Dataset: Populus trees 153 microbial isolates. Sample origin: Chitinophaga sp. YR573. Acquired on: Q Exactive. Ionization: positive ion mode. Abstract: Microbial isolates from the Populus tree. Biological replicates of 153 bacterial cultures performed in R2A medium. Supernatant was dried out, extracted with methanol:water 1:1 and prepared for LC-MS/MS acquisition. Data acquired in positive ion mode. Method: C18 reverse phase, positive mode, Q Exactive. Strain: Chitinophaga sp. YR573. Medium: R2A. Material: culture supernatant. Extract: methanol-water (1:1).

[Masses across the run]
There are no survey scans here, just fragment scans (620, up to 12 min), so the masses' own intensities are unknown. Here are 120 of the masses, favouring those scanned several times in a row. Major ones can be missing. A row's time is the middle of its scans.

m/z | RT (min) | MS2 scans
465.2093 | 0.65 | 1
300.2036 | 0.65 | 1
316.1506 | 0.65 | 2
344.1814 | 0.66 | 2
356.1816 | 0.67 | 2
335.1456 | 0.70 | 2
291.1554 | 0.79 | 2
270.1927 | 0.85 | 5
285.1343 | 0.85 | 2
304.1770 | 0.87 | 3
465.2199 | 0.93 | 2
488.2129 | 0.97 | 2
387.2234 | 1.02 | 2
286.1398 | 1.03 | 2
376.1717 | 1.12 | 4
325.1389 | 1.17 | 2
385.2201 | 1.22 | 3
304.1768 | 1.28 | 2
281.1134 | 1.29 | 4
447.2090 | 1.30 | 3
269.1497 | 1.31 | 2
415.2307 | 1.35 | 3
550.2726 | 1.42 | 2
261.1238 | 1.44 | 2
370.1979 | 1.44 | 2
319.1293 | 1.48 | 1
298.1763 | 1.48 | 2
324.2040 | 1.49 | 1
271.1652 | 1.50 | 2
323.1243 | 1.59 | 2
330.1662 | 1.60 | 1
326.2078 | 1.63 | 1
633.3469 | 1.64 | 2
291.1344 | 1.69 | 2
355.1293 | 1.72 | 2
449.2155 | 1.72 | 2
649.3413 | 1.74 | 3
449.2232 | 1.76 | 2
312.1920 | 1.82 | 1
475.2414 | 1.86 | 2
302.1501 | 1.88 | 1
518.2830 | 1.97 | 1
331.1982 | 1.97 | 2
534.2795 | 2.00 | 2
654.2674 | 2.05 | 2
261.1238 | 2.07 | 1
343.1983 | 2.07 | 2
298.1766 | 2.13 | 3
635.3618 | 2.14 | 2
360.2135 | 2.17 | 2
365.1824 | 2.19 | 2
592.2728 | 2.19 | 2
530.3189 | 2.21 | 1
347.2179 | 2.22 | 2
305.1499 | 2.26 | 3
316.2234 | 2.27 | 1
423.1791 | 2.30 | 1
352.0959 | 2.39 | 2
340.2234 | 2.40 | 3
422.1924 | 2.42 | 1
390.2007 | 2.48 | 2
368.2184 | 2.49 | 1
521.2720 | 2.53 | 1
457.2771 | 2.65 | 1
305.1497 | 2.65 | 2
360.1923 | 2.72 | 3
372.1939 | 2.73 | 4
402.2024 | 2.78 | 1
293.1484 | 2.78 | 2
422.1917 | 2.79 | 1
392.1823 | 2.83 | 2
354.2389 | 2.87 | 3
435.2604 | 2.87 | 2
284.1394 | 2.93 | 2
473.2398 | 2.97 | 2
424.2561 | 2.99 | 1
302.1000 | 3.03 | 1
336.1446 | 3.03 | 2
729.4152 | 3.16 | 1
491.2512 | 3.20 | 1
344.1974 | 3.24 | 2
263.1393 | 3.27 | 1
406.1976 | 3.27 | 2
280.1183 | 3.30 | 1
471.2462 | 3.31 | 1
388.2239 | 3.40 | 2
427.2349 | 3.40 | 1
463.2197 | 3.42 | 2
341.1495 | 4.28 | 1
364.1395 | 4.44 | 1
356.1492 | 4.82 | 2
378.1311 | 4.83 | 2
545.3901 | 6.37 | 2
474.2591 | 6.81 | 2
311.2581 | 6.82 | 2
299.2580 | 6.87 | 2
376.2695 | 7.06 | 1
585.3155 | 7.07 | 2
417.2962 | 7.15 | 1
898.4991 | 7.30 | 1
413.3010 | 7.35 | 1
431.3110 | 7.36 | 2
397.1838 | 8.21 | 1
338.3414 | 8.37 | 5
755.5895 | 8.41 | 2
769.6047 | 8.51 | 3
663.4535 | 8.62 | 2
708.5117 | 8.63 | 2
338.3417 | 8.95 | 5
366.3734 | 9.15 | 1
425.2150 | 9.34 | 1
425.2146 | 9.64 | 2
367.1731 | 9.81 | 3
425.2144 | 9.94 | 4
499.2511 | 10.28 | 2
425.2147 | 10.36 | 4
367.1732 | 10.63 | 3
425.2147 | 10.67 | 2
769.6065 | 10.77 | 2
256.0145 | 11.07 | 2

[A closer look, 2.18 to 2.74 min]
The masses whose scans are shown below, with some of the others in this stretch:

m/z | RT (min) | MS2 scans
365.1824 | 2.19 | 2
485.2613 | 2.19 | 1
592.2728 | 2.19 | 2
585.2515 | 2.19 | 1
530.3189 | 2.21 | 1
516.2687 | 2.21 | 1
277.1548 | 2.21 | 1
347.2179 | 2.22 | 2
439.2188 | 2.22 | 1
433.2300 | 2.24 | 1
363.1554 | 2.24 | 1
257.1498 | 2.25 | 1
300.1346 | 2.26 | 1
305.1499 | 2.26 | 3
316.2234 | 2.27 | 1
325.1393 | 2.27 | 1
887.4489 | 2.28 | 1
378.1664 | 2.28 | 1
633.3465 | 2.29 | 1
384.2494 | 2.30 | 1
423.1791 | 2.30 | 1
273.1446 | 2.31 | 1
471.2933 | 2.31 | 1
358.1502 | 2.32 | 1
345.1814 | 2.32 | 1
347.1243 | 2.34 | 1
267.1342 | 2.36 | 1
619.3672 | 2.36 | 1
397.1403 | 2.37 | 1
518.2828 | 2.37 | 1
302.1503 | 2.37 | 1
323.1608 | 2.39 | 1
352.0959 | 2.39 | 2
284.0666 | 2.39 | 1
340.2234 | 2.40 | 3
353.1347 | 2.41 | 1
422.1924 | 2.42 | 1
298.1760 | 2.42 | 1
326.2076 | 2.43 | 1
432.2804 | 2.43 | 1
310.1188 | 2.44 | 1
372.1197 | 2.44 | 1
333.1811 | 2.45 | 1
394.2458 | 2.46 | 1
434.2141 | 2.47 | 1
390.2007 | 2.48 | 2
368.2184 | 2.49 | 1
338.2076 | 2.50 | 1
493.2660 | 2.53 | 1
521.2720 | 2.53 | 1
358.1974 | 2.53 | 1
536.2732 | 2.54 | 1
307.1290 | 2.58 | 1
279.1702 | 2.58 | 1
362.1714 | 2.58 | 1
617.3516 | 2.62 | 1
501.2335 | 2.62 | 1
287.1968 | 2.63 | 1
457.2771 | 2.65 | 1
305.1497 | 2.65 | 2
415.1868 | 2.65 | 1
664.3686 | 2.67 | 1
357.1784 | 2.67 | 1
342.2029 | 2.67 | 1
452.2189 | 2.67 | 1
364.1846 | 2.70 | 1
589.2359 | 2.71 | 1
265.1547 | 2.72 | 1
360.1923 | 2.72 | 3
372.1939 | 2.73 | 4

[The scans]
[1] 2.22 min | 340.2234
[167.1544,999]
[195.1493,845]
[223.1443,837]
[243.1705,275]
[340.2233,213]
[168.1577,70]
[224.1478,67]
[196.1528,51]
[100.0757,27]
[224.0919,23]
Tentative composition C17H30N3O4+.
Fragment ions: 167.1544 C10H19N2+ | 195.1493 C11H19N2O+ | 223.1443 C12H19N2O2+ | 243.1705 C12H23N2O3+ | 340.2233 precursor

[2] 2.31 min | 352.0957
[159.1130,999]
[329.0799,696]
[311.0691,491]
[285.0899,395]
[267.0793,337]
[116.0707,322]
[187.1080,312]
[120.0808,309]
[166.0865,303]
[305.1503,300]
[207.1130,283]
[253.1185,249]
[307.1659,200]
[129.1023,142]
Small ions: 129.1023 C6H13N2O+, 120.0808 C8H10N+, 116.0707 C5H10NO2+. Possible markers: 120.0808 (phenylalanine immonium). No confident formula. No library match.

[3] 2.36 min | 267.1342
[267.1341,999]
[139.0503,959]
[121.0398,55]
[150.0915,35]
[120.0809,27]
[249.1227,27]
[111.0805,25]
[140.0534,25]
Tentative composition C13H19N2O4+.
Fragment ions: 121.0398 C6H5N2O+ | 139.0503 C6H7N2O2+ | 267.1341 precursor

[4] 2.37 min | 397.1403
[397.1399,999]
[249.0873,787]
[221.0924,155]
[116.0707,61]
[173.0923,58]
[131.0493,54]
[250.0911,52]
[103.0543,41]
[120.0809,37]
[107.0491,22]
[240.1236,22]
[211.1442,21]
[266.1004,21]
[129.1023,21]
Small ions: 173.0923 C7H13N2O3+, 116.0707 C5H10NO2+, 103.0543 C8H7+. No confident formula. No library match.

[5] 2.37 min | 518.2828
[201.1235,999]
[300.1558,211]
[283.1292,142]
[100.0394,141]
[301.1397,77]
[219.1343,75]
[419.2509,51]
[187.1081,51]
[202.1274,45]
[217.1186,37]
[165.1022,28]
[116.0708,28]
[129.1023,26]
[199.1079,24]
Small ions: 100.0394 C4H6NO2+. No confident formula. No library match.

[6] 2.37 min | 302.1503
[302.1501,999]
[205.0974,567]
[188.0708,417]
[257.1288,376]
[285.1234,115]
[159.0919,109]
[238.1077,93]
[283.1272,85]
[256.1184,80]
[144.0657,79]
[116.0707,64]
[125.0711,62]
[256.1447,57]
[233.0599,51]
[M+H]+ of C16H19N3O3; a weak lead is prolyltryptophan, O=C(O)C(Cc1c[nH]c2ccccc12)NC(=O)C1CCCN1 or something close to it. Likely class: Carboxylic acids and derivatives.
Ranked candidates for C16H19N3O3 [M+H]+: 0.35 prolyltryptophan, O=C(O)C(Cc1c[nH]c2ccccc12)NC(=O)C1CCCN1 | 0.65 none of these
Fragment ions: 116.0707 C5H10NO2+ | 125.0711 C6H9N2O+ | 144.0657 C6H10NO3+ | 159.0919 C10H11N2+ | 188.0708 C11H10NO2+ | 205.0974 C11H13N2O2+ | 256.1447 C15H18N3O+ | 257.1288 C15H17N2O2+ | 285.1234 C16H17N2O3+ | 302.1501 precursor

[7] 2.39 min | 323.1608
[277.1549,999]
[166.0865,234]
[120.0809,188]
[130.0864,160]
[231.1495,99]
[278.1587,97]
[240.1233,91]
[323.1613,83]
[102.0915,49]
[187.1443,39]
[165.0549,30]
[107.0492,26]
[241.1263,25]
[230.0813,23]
Ion C16H23N2O5+, likely [M+H]+ of C16H22N2O5; structure open. Likely class: Carboxylic acids and derivatives.
Fragment ions: 102.0915 C5H12NO+ | 120.0809 C8H10N+ | 130.0864 C6H12NO2+ | 166.0865 C9H12NO2+ | 231.1495 C14H19N2O+ | 240.1233 C12H18NO4+ | 277.1549 C15H21N2O3+ | 323.1613 precursor

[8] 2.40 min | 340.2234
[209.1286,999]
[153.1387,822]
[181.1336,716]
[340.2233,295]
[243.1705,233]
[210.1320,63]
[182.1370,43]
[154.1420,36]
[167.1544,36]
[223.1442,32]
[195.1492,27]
Ion C17H30N3O4+, likely [M+H]+ of C17H29N3O4; structure open.
Fragment ions: 153.1387 C9H17N2+ | 181.1336 C10H17N2O+ | 209.1286 C11H17N2O2+ | 243.1705 C12H23N2O3+ | 340.2233 precursor

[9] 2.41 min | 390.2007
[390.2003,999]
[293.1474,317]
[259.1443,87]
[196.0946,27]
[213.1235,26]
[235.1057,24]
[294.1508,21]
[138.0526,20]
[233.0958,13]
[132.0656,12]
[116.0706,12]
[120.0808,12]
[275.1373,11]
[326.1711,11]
Tentative composition C18H29N3NaO5+. This ion alone may not settle the call.
Fragment ions: 138.0526 C5H9NNaO2+ | 196.0946 C8H15NNaO3+ | 213.1235 C10H17N2O3+ | 233.0958 C17H13O+ | 235.1057 C10H16N2NaO3+ | 259.1443 C15H19N2O2+ | 293.1474 C13H22N2NaO4+ | 390.2003 precursor

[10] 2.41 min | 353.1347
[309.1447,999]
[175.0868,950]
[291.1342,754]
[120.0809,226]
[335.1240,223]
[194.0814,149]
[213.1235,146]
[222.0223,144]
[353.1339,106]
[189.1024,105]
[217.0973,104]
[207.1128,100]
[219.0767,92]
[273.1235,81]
Tentatively Cc1cc2nc(C(=O)O)c(=O)n(CC(O)C(O)C(O)CO)c2cc1C (C16H20N2O7, [M+H]+). Likely class: Diazanaphthalenes.
Ranked candidates for C16H20N2O7 [M+H]+: 0.69 Cc1cc2nc(C(=O)O)c(=O)n(CC(O)C(O)C(O)CO)c2cc1C | 0.31 none of these
Fragment ions: 120.0809 C8H10N+ | 175.0868 C10H11N2O+ | 189.1024 C11H13N2O+ | 194.0814 C10H12NO3+ | 207.1128 C11H15N2O2+ | 213.1235 C10H17N2O3+ | 217.0973 C12H13N2O2+ | 219.0767 C11H11N2O3+ | 273.1235 C15H17N2O3+ | 291.1342 C15H19N2O4+ | 309.1447 C15H21N2O5+ | 335.1240 C16H19N2O6+ | 353.1339 precursor

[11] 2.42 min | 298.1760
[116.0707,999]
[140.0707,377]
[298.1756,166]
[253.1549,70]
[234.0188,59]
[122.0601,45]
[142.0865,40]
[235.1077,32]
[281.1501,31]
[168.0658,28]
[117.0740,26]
Composition C14H24N3O4+; not identified further.
Fragment ions: 116.0707 C5H10NO2+ | 122.0601 C7H8NO+ | 140.0707 C7H10NO2+ | 142.0865 C7H12NO2+ | 253.1549 C13H21N2O3+ | 298.1756 precursor

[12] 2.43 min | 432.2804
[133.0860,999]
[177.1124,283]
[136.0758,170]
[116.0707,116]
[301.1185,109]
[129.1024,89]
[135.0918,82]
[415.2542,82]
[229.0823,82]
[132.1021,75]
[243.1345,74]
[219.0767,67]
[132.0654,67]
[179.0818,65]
Likely Nonaethylene glycol, OCCOCCOCCOCCOCCOCCOCCOCCOCCO or a close isomer (C18H38O10, [M+NH4]+). Likely class: Organooxygen compounds. This scan alone may not settle the call.
Ranked candidates for C18H38O10 [M+NH4]+: 0.34 Nonaethylene glycol, OCCOCCOCCOCCOCCOCCOCCOCCOCCO | 0.66 none of these
Fragment ions: 133.0860 C6H13O3+ | 177.1124 C8H17O4+ | 415.2542 C18H39O10+

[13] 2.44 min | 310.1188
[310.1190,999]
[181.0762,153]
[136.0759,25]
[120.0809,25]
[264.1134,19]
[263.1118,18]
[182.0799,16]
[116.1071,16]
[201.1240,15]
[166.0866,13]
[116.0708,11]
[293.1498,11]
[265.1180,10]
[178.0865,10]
Tentative composition C17H16N3O3+.
Fragment ions: 116.0708 C5H10NO2+ | 120.0809 C8H10N+ | 136.0759 C8H10NO+ | 166.0866 C9H12NO2+ | 178.0865 C10H12NO2+ | 181.0762 C12H9N2+ | 264.1134 C16H14N3O+ | 310.1190 precursor

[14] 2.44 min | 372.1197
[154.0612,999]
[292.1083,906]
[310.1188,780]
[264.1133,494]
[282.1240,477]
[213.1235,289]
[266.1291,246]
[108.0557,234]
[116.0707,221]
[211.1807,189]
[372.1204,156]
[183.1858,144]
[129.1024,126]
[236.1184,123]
Ion C18H18N3O6+, likely [M+H]+ of C18H17N3O6; structure open.
Fragment ions: 108.0557 C5H6N3+ | 116.0707 C5H10NO2+ | 154.0612 C6H8N3O2+ | 236.1184 C15H14N3+ | 264.1133 C16H14N3O+ | 266.1291 C16H16N3O+ | 282.1240 C16H16N3O2+ | 292.1083 C17H14N3O2+ | 310.1188 C17H16N3O3+ | 372.1204 precursor

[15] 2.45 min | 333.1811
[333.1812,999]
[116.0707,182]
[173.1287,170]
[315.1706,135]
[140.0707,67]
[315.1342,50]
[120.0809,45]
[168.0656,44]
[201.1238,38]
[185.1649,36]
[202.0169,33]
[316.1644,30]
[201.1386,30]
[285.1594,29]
Best formula C18H24N2O4 as [M+H]+; not identified further.
Fragment ions: 116.0707 C5H10NO2+ | 120.0809 C8H10N+ | 140.0707 C7H10NO2+ | 168.0656 C8H10NO3+ | 173.1287 C8H17N2O2+ | 185.1649 C10H21N2O+ | 201.1238 C9H17N2O3+ | 201.1386 C13H17N2+ | 285.1594 C17H21N2O2+ | 315.1706 C18H23N2O3+ | 333.1812 precursor

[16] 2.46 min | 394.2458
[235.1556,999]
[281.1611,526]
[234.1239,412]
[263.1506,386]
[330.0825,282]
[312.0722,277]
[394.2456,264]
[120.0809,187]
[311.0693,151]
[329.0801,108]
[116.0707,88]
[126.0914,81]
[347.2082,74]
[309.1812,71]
Small ions: 126.0914 C7H12NO+, 120.0809 C8H10N+, 116.0707 C5H10NO2+. Possible markers: 120.0809 (phenylalanine immonium). No confident formula. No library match.

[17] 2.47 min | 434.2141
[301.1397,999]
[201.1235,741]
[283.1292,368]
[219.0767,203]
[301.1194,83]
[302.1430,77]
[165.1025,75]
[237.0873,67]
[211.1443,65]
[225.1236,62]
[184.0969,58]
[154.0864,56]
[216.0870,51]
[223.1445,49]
Small ions: 165.1025 C9H13N2O+, 154.0864 C8H12NO2+. Ranked ion formulas (unconfirmed): C18H32N3O9+ 0.37. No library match.

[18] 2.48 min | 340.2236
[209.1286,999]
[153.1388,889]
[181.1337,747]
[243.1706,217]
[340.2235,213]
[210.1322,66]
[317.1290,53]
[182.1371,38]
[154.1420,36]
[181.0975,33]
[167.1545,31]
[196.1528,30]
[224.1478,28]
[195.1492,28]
Ion C17H30N3O4+, likely [M+H]+ of C17H29N3O4; structure open.
Fragment ions: 153.1388 C9H17N2+ | 181.1337 C10H17N2O+ | 209.1286 C11H17N2O2+ | 243.1706 C12H23N2O3+ | 340.2235 precursor

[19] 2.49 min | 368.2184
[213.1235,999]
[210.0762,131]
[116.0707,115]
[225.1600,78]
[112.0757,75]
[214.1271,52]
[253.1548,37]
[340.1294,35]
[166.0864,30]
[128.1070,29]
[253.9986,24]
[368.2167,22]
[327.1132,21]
Ion C18H30N3O5+, likely [M+H]+ of C18H29N3O5; structure open. Likely class: Polypeptides.
Fragment ions: 112.0757 C6H10NO+ | 116.0707 C5H10NO2+ | 210.0762 C10H12NO4+ | 213.1235 C10H17N2O3+ | 225.1600 C12H21N2O2+ | 368.2167 precursor

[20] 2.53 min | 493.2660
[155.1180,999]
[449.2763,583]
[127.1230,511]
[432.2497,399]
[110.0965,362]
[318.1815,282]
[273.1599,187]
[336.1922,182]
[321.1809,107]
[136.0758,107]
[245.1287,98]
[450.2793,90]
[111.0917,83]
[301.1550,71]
Mass differences fit CO2 to 449.2763. Small ions: 155.1180 C8H15N2O+, 136.0758 C8H10NO+, 127.1230 C7H15N2+, 111.0917 C6H11N2+, 110.0965 C7H12N+. Ranked ion formulas (unconfirmed): C24H37N4O7+ 0.28. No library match.

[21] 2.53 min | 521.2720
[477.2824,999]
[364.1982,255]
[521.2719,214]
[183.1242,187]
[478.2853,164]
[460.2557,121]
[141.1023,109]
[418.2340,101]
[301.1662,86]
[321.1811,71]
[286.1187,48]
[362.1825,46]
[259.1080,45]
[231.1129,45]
Tentative composition C24H37N6O7+.
Fragment ions: 141.1023 C7H13N2O+ | 183.1242 C8H15N4O+ | 231.1129 C13H15N2O2+ | 259.1080 C14H15N2O3+ | 286.1187 C15H16N3O3+ | 301.1662 C16H21N4O2+ | 321.1811 C17H25N2O4+ | 362.1825 C17H24N5O4+ | 364.1982 C17H26N5O4+ | 418.2340 C22H32N3O5+ | 460.2557 C23H34N5O5+ | 477.2824 C23H37N6O5+ | 521.2719 precursor

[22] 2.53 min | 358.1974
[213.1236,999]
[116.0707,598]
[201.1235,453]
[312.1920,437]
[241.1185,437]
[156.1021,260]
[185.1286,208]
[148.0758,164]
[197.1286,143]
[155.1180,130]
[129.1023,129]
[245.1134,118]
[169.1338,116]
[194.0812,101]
Ion C16H28N3O6+, likely [M+H]+ of C16H27N3O6; structure open. Likely class: Carboxylic acids and derivatives.
Fragment ions: 116.0707 C5H10NO2+ | 129.1023 C6H13N2O+ | 148.0758 C9H10NO+ | 155.1180 C8H15N2O+ | 156.1021 C8H14NO2+ | 169.1338 C9H17N2O+ | 185.1286 C9H17N2O2+ | 194.0812 C10H12NO3+ | 197.1286 C10H17N2O2+ | 201.1235 C9H17N2O3+ | 213.1236 C10H17N2O3+ | 241.1185 C11H17N2O4+ | 245.1134 C10H17N2O5+ | 312.1920 C15H26N3O4+

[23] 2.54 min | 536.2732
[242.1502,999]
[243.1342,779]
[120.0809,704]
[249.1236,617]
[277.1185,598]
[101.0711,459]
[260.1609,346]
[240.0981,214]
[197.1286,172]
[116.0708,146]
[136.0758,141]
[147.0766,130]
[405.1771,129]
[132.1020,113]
Small ions: 147.0766 C5H11N2O3+, 136.0758 C8H10NO+, 132.1020 C6H14NO2+, 120.0809 C8H10N+, 116.0708 C5H10NO2+, 101.0711 C4H9N2O+. Possible markers: 120.0809 (phenylalanine immonium). No confident formula. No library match.

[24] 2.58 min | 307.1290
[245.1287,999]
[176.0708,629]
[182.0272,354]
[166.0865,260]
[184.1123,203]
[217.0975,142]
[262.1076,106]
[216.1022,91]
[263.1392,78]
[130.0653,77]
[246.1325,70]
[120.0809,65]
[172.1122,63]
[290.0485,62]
Ion C15H19N2O5+, likely [M+H]+ of C15H18N2O5; structure open.
Ranked candidates for C15H18N2O5 [M+H]+: 0.27 O=C(O)C(Cc1ccccc1)NC(=O)C1CCCN1C(=O)O | 0.06 Carbobenzoxyglycyl-proline, O=C(NCC(=O)N1CCCC1C(=O)O)OCc1ccccc1 | 0.67 none of these
Fragment ions: 120.0809 C8H10N+ | 130.0653 C9H8N+ | 166.0865 C9H12NO2+ | 172.1122 C12H14N+ | 176.0708 C10H10NO2+ | 184.1123 C13H14N+ | 216.1022 C13H14NO2+ | 217.0975 C12H13N2O2+ | 245.1287 C14H17N2O2+ | 262.1076 C14H16NO4+ | 263.1392 C14H19N2O3+

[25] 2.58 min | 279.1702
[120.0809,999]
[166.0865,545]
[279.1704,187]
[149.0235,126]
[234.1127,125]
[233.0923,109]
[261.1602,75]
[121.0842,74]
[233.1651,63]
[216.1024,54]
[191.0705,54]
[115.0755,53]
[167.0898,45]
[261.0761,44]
[M+H]+ of C15H22N2O3; a weak lead is H-Leu-Phe-OH, CC(C)CC(N)C(=O)NC(Cc1ccccc1)C(=O)O or something close to it. Likely class: Carboxylic acids and derivatives.
Fragment ions: 115.0755 C6H11O2+ | 120.0809 C8H10N+ | 149.0235 C8H5O3+ | 166.0865 C9H12NO2+ | 191.0705 C11H11O3+ | 216.1024 C13H14NO2+ | 233.1651 C14H21N2O+ | 234.1127 C13H16NO3+ | 261.1602 C15H21N2O2+ | 279.1704 precursor

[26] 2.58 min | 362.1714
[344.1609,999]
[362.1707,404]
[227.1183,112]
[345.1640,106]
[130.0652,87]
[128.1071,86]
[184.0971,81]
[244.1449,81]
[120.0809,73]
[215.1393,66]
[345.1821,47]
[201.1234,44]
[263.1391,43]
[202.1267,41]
Ion C18H24N3O5+, likely [M+H]+ of C18H23N3O5; structure open.
Fragment ions: 120.0809 C8H10N+ | 128.1071 C7H14NO+ | 130.0652 C9H8N+ | 184.0971 C9H14NO3+ | 201.1234 C9H17N2O3+ | 215.1393 C10H19N2O3+ | 227.1183 C14H15N2O+ | 244.1449 C14H18N3O+ | 263.1391 C14H19N2O3+ | 344.1609 C18H22N3O4+ | 362.1707 precursor

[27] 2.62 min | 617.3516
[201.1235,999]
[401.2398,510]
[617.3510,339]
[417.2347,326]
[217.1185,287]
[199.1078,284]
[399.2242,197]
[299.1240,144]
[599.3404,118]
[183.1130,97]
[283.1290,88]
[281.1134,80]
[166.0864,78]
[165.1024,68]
[M+H]+ of C27H48N6O10; a weak lead is O=C1CCC(=O)N(O)CCCCCNC(=O)CCC(=O)N(O)CCCCCN(O)C(=O)CCC(=O)N(O)CCCCCN1 or something close to it. Likely class: Macrolactams.
Fragment ions: 165.1024 C9H13N2O+ | 166.0864 C9H12NO2+ | 183.1130 C9H15N2O2+ | 199.1078 C9H15N2O3+ | 201.1235 C9H17N2O3+ | 217.1185 C9H17N2O4+ | 281.1134 C13H17N2O5+ | 283.1290 C13H19N2O5+ | 299.1240 C13H19N2O6+ | 417.2347 C18H33N4O7+ | 599.3404 C27H47N6O9+ | 617.3510 precursor

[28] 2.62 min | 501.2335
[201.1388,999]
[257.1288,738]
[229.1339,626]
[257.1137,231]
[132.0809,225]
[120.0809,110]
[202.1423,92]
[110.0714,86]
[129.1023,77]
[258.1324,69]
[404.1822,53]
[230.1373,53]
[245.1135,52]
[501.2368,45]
Tentative composition C25H33N4O7+.
Fragment ions: 110.0714 C5H8N3+ | 120.0809 C8H10N+ | 129.1023 C6H13N2O+ | 132.0809 C9H10N+ | 201.1388 C13H17N2+ | 229.1339 C14H17N2O+ | 245.1135 C10H17N2O5+ | 257.1137 C11H17N2O5+ | 257.1288 C15H17N2O2+ | 404.1822 C20H26N3O6+ | 501.2368 precursor

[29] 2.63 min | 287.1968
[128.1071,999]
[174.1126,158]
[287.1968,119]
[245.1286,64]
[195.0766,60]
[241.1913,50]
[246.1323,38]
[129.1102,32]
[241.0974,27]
Ion C14H27N2O4+, likely [M+H]+ of C14H26N2O4; structure open. Likely class: Carboxylic acids and derivatives.
Fragment ions: 128.1071 C7H14NO+ | 174.1126 C8H16NO3+ | 241.1913 C13H25N2O2+ | 287.1968 precursor

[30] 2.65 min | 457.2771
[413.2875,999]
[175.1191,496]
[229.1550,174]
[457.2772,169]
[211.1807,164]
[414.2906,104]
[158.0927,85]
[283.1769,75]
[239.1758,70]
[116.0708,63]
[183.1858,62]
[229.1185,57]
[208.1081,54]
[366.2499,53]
Mass differences fit CO2 to 413.2875. Small ions: 158.0927 C6H12N3O2+, 116.0708 C5H10NO2+. Ranked ion formulas (unconfirmed): C20H37N6O6+ 0.27. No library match.

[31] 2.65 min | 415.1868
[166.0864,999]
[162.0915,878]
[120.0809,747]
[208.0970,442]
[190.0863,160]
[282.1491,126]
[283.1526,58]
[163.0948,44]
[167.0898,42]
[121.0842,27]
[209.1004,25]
Composition C22H27N2O6+; not identified further. Likely class: Carboxylic acids and derivatives.
Fragment ions: 120.0809 C8H10N+ | 162.0915 C10H12NO+ | 166.0864 C9H12NO2+ | 190.0863 C11H12NO2+ | 208.0970 C11H14NO3+ | 282.1491 C18H20NO2+

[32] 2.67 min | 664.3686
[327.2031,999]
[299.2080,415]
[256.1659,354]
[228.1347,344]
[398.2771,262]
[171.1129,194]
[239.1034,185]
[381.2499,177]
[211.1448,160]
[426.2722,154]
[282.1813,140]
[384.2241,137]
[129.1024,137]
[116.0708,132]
Small ions: 171.1129 C8H15N2O2+, 129.1024 C6H13N2O+, 116.0708 C5H10NO2+. No confident formula. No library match.

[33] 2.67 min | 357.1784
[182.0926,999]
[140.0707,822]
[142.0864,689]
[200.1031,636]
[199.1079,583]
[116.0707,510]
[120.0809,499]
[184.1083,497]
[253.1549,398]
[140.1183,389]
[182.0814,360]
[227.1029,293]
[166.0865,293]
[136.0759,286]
Small ions: 142.0864 C7H12NO2+, 140.1183 C7H14N3+, 140.0707 C7H10NO2+, 136.0759 C8H10NO+, 120.0809 C8H10N+, 116.0707 C5H10NO2+. Possible markers: 136.0759 (tyrosine immonium), 120.0809 (phenylalanine immonium). No confident formula. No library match.

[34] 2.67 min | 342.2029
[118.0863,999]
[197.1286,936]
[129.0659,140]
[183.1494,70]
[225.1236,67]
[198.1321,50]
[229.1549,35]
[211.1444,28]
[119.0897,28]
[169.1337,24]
Tentative composition C16H28N3O5+.
Fragment ions: 118.0863 C5H12NO2+ | 129.0659 C5H9N2O2+ | 183.1494 C10H19N2O+ | 197.1286 C10H17N2O2+ | 225.1236 C11H17N2O3+

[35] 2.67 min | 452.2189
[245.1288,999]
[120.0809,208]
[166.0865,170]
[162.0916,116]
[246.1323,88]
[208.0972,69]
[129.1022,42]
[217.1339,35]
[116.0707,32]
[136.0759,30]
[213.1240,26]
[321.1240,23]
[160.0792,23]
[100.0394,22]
Tentative composition C25H30N3O5+.
Fragment ions: 120.0809 C8H10N+ | 129.1022 C6H13N2O+ | 162.0916 C10H12NO+ | 166.0865 C9H12NO2+ | 208.0972 C11H14NO3+ | 245.1288 C14H17N2O2+

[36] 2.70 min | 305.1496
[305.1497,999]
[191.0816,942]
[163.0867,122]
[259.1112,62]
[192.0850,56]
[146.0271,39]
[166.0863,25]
Ion C16H21N2O4+, likely [M+H]+ of C16H20N2O4; structure open. This scan alone may not settle the call.
Fragment ions: 163.0867 C9H11N2O+ | 191.0816 C10H11N2O2+ | 305.1497 precursor

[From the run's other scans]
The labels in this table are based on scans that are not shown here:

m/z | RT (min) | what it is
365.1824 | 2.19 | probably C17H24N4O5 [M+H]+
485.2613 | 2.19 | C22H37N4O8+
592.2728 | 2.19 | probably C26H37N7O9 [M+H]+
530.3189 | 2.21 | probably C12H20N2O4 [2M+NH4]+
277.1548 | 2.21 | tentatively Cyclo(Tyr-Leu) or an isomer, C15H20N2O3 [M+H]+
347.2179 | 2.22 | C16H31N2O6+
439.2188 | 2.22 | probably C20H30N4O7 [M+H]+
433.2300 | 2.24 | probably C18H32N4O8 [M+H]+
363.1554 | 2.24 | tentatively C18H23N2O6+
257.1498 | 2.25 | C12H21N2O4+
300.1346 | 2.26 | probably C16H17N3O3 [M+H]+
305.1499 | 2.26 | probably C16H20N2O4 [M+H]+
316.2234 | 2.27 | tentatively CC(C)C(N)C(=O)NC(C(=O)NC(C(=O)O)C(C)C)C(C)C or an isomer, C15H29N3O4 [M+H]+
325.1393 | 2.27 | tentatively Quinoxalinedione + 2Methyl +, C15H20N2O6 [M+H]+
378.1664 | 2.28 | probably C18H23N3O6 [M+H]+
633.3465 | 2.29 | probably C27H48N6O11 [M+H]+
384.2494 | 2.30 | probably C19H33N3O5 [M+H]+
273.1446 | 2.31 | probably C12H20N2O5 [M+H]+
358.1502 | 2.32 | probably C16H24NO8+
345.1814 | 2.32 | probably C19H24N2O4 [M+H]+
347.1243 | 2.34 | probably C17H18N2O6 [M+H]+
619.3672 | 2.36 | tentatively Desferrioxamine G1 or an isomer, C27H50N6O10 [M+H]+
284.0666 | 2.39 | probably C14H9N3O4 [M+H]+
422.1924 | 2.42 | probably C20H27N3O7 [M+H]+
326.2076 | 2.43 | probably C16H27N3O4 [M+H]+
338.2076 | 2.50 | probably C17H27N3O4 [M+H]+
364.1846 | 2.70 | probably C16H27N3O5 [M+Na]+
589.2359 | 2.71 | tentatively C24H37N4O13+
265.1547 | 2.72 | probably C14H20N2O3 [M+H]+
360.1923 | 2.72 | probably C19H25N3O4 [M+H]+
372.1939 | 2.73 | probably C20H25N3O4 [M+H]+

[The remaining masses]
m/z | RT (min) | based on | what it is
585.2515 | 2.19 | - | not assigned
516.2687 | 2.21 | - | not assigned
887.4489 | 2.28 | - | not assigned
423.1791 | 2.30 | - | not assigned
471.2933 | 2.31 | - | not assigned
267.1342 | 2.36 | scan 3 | tentatively C13H19N2O4+
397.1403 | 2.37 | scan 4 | not assigned
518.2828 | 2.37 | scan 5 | not assigned
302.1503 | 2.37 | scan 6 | tentatively prolyltryptophan or an isomer, C16H19N3O3 [M+H]+
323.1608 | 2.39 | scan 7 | probably C16H22N2O5 [M+H]+
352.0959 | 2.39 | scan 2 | not assigned
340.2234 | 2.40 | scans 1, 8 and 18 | probably C17H29N3O4 [M+H]+
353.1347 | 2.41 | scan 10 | tentatively Cc1cc2nc(C(=O)O)c(=O)n(CC(O)C(O)C(O)CO)c2cc1C, C16H20N2O7 [M+H]+
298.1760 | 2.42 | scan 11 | C14H24N3O4+
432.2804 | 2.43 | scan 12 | likely Nonaethylene glycol or an isomer, C18H38O10 [M+NH4]+, usually a lab contaminant
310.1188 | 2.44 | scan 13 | tentatively C17H16N3O3+
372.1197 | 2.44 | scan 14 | probably C18H17N3O6 [M+H]+
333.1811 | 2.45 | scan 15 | probably C18H24N2O4 [M+H]+
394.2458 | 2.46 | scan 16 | not assigned
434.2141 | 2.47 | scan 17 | not assigned
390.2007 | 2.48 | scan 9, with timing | probably [M+Na]+ of the molecule that gives 368.2184 (C18H29N3O5)
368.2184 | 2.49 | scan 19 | probably C18H29N3O5 [M+H]+
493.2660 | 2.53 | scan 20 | not assigned
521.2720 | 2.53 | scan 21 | tentatively C24H37N6O7+
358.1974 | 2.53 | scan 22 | probably C16H27N3O6 [M+H]+
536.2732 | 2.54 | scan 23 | not assigned
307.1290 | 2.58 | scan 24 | probably C15H18N2O5 [M+H]+
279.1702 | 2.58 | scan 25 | tentatively H-Leu-Phe-OH or an isomer, C15H22N2O3 [M+H]+
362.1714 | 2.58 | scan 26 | probably C18H23N3O5 [M+H]+
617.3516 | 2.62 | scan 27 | tentatively O=C1CCC(=O)N(O)CCCCCNC(=O)CCC(=O)N(O)CCCCCN(O)C(=O)CCC(=O)N(O)CCCCCN1 or an isomer, C27H48N6O10 [M+H]+
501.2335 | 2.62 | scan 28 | tentatively C25H33N4O7+
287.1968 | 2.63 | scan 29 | probably C14H26N2O4 [M+H]+
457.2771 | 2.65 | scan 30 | not assigned
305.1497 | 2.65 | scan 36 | probably C16H20N2O4 [M+H]+
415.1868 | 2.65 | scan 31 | C22H27N2O6+
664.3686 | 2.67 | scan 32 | not assigned
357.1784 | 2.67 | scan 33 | not assigned
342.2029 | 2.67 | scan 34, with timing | probably [M+H]+ of the molecule that gives 364.1846 (C16H27N3O5)
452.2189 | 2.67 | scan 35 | tentatively C25H30N3O5+

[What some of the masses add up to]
- At 2.49 min, 2 masses probably come from one molecule, C18H29N3O5: 368.2184 [M+H]+ and 390.2007 [M+Na]+.
- At 2.70 min, 2 masses probably come from one molecule, C16H27N3O5: 364.1846 [M+Na]+ and 342.2029 [M+H]+.